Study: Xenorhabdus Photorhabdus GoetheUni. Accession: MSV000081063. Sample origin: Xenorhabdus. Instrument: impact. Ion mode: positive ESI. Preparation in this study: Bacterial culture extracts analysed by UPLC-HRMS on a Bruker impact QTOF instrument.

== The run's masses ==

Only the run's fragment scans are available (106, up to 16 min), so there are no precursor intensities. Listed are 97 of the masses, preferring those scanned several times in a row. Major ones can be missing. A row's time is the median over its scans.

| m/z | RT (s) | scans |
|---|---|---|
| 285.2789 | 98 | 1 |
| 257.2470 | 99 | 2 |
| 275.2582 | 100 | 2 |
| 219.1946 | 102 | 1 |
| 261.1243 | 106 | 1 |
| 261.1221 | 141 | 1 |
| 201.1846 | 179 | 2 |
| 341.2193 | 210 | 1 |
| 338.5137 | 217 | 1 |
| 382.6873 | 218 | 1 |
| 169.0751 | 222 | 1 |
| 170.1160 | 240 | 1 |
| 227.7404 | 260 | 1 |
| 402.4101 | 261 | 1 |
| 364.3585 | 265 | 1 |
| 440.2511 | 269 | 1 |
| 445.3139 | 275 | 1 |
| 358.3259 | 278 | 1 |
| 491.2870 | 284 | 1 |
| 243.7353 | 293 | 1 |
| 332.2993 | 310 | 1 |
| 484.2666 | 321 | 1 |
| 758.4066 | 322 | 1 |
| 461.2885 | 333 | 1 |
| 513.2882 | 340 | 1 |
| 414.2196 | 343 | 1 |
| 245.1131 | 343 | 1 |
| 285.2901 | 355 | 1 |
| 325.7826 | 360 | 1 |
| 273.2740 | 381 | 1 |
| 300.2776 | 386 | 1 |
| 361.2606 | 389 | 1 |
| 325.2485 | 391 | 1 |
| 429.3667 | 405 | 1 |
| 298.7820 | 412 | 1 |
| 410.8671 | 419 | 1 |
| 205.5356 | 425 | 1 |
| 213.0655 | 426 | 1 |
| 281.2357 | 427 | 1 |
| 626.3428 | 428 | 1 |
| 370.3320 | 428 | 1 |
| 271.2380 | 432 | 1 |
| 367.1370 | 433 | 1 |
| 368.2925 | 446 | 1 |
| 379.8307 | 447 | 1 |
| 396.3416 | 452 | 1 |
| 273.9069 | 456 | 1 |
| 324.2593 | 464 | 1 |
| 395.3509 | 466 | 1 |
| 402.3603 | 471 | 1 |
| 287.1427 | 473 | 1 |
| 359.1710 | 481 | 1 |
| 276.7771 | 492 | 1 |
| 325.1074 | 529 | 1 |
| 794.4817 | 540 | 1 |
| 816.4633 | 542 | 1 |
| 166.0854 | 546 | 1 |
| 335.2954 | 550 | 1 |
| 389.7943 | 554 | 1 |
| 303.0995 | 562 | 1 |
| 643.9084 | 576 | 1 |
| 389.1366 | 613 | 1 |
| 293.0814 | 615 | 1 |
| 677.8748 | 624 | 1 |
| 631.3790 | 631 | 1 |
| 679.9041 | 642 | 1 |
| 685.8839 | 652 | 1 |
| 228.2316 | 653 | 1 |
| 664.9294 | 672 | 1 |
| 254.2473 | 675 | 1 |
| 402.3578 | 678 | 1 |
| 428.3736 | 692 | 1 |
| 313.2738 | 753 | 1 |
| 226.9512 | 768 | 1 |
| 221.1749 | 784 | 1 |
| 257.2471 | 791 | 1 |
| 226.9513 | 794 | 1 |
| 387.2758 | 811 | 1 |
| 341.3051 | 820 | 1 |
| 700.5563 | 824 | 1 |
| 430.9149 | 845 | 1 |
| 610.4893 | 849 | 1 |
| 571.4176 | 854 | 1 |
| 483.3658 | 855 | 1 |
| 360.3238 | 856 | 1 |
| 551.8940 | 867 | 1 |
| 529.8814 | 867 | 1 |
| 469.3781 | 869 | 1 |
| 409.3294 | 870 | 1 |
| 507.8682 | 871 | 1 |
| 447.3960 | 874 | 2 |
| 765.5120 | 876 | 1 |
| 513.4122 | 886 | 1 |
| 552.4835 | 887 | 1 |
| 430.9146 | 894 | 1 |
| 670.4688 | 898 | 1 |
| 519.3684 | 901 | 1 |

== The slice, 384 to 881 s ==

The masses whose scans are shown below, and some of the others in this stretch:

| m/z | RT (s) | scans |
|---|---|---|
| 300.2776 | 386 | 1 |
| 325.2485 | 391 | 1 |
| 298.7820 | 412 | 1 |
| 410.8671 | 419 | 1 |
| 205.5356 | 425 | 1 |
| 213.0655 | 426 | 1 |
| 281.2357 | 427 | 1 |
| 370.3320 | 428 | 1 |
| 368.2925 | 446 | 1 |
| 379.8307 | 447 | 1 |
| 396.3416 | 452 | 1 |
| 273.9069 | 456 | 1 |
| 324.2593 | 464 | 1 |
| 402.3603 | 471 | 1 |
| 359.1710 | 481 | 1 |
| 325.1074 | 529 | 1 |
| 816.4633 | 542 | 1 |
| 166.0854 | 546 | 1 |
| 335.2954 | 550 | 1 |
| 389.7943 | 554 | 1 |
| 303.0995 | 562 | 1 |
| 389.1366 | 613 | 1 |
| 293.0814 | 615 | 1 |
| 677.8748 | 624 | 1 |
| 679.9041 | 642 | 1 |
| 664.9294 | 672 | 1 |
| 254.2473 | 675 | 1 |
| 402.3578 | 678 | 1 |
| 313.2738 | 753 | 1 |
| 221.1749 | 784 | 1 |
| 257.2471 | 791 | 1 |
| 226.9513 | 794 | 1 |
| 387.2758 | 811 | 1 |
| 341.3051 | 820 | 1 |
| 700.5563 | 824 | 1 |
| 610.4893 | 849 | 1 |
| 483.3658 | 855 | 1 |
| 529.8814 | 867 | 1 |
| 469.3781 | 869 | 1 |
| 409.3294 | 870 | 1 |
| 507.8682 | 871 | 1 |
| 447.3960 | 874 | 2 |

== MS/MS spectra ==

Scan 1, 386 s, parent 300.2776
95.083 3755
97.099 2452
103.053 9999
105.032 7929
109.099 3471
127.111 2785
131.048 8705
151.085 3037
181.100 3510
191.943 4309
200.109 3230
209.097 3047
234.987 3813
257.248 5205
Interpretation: By mass alone: 97.099 C7H13+. No confident formula. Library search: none.

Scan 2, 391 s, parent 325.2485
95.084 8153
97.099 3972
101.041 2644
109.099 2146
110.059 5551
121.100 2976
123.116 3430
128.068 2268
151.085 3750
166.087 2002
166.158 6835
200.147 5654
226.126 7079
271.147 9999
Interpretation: By mass alone: 121.100 C9H13+, 97.099 C7H13+. No confident formula. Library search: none.

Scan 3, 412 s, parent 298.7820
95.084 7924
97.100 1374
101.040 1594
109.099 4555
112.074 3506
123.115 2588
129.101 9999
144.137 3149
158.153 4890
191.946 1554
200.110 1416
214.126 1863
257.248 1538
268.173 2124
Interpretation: By mass alone: 97.100 C7H13+. No confident formula. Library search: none.

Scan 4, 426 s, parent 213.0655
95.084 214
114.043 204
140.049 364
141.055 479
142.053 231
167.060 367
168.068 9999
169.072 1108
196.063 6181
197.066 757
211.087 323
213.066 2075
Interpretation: The ion is C12H9N2O2+.

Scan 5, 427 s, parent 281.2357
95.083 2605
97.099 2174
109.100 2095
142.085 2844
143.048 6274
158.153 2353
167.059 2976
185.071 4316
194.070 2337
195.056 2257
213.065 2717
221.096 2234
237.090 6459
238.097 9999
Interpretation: No confident formula. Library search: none.

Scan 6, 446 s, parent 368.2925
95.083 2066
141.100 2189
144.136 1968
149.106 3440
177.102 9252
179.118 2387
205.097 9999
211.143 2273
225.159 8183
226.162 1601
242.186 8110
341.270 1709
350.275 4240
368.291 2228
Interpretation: No confident formula. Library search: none.

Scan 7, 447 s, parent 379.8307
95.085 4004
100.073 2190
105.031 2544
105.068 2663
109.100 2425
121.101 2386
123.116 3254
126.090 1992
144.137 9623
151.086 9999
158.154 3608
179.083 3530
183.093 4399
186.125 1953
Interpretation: By mass alone: 123.116 C9H15+, 121.101 C9H13+. No confident formula. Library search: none.

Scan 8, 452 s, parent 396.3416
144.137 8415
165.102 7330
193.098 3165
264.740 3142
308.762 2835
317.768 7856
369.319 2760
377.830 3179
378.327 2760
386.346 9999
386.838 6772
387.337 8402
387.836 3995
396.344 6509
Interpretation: Precursor loses H2O to 378.327. No confident formula. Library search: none.

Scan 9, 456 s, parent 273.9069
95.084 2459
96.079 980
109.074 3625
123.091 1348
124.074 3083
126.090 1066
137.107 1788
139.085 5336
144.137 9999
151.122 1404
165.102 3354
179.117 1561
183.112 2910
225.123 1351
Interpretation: No confident formula. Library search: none.

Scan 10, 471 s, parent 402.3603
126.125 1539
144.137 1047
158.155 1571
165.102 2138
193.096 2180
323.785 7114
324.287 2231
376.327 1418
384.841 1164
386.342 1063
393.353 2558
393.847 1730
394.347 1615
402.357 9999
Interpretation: By mass alone: 126.125 C8H16N+. No confident formula. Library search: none.

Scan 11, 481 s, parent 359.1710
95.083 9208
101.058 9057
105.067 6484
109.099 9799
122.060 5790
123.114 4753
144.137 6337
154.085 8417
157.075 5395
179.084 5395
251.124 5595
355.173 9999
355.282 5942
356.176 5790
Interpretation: Ion formula probably C17H27O8+. This ion alone may not settle the call. Some main peaks are unassigned, so the spectrum may be mixed.

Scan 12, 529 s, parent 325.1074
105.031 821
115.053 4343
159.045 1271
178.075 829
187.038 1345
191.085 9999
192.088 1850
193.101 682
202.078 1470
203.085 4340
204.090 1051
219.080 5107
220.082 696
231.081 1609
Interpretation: C19H17O5+; most likely C19H16O5 as [M+H]+. No structure assigned.
Structure candidates for C19H16O5 [M+H]+, most likely first: Flavipesin B, COC(=O)C1(Cc2ccccc2)OC(=O)C(O)=C1c1ccccc1: 0.45; none of these: 0.55
Peaks: 105.031 = C7H5O+; 115.053 = C9H7+; 187.038 = C11H7O3+; 191.085 = C15H11+; 193.101 = C15H13+; 203.085 = C16H11+; 219.080 = C16H11O+

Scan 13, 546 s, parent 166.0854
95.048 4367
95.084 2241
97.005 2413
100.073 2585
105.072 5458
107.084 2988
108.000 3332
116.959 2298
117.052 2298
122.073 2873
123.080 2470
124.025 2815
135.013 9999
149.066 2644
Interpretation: Ion formula probably C9H12NO2+. Some main peaks are unassigned, so the spectrum may be mixed.

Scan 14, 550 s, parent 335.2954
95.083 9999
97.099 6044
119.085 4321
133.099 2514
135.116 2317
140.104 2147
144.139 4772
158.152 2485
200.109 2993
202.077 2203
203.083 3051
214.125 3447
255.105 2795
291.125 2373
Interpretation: By mass alone: 135.116 C10H15+, 97.099 C7H13+. No confident formula. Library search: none.

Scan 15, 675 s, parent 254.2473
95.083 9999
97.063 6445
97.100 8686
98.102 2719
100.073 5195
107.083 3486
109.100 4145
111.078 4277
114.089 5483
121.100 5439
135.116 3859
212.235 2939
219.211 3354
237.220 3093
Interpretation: The ion is C16H32NO+.
Peaks: 95.083 = C7H11+; 97.063 = C6H9O+; 97.100 = C7H13+; 100.073 = C5H10NO+; 107.083 = C8H11+; 109.100 = C8H13+; 111.078 = C7H11O+; 114.089 = C6H12NO+; 121.100 = C9H13+; 135.116 = C10H15+; 212.235 = C14H30N+ (C2H2O lost); 237.220 = C16H29O+ (NH3 lost)

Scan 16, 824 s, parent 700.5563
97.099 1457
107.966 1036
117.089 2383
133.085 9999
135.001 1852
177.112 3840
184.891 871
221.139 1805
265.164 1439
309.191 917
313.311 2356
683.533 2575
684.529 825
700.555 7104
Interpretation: Likely CCCCCCCCCCCCCCCCOCCOCCOCCOCCOCCOCCOCCOCCOCCOCCO or a close isomer (C36H74O11, [M+NH4]+).
Peaks: 97.099 = C7H13+; 117.089 = C6H13O2+; 133.085 = C6H13O3+; 177.112 = C8H17O4+; 265.164 = C12H25O6+; 700.555 = C36H78NO11+ precursor

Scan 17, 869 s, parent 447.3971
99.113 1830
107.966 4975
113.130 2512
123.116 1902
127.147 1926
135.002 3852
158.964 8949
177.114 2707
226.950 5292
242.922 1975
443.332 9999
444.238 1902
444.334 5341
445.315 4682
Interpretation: Ion formula probably C26H56O3P+. This ion alone may not settle the call. Some main peaks are unassigned, so the spectrum may be mixed.

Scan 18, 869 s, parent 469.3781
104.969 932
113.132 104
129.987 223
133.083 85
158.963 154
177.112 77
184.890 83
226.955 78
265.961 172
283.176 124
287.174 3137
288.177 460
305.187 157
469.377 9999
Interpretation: C26H55NaO3P+; most likely C26H55O3P as [M+Na]+. No structure assigned.
Structure candidates for C26H55O3P [M+Na]+, most likely first: ditridecyl hydrogen phosphite, CCCCCCCCCCCCCOP(O)OCCCCCCCCCCCCC: 0.33; bis(11-methyldodecyl) hydrogen phosphite, CC(C)CCCCCCCCCCOP(O)OCCCCCCCCCCC(C)C: 0.11; none of these: 0.56
Peaks: 104.969 = H3NaO3P+; 287.174 = C13H29NaO3P+; 469.377 = C26H55NaO3P+ precursor

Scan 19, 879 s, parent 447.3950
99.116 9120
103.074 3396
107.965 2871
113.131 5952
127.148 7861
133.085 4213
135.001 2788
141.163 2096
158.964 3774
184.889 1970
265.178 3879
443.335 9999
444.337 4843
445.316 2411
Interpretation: Elutes with scan 18, and together they fit one molecule, C26H55O3P, as [M+Na]+ there and [M+H]+ here. From this scan alone: By mass alone: 141.163 C10H21+, 127.148 C9H19+, 113.131 C8H17+, 99.116 C7H15+. No confident formula. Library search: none.

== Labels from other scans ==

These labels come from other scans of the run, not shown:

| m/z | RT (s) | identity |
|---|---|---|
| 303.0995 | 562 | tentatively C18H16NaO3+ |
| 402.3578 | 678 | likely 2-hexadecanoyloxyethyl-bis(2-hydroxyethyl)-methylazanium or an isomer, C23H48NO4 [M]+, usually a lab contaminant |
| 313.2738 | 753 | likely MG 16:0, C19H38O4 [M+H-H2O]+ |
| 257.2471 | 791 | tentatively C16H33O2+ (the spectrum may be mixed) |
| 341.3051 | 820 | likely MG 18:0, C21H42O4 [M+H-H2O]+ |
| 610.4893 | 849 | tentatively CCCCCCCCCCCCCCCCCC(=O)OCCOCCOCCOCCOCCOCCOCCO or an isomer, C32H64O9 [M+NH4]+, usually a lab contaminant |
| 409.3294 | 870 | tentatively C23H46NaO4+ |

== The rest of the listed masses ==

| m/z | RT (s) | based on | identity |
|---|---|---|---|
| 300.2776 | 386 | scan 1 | unknown |
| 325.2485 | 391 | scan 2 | unknown |
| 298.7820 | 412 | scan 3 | unknown |
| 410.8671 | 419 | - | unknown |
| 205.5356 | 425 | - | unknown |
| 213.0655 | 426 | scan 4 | C12H9N2O2+ |
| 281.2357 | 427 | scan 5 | unknown |
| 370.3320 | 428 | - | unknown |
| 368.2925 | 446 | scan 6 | unknown |
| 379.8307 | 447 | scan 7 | unknown |
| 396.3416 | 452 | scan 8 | unknown |
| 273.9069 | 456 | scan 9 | unknown |
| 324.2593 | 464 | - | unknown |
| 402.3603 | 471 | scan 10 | unknown |
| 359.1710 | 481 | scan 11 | tentatively C17H27O8+ (the spectrum may be mixed) |
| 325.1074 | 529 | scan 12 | probably C19H16O5 [M+H]+ |
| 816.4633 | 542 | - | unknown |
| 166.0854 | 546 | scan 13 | tentatively C9H12NO2+ (the spectrum may be mixed) |
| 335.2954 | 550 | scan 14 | unknown |
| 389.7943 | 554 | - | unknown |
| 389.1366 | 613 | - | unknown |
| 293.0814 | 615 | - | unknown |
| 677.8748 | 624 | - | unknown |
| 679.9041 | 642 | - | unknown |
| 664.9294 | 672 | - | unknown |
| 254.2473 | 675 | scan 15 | C16H32NO+ |
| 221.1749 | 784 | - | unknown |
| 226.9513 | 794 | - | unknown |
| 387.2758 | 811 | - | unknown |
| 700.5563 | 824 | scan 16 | likely CCCCCCCCCCCCCCCCOCCOCCOCCOCCOCCOCCOCCOCCOCCOCCO or an isomer, C36H74O11 [M+NH4]+, usually a lab contaminant |
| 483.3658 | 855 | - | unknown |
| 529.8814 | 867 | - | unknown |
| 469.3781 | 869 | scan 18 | probably C26H55O3P [M+Na]+ |
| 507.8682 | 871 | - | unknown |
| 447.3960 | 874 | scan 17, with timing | probably [M+H]+ of the molecule that gives 469.3781 (C26H55O3P) |

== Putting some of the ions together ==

- At 869 s, 2 masses probably come from one molecule, C26H55O3P: 469.3781 [M+Na]+ and 447.3960 [M+H]+.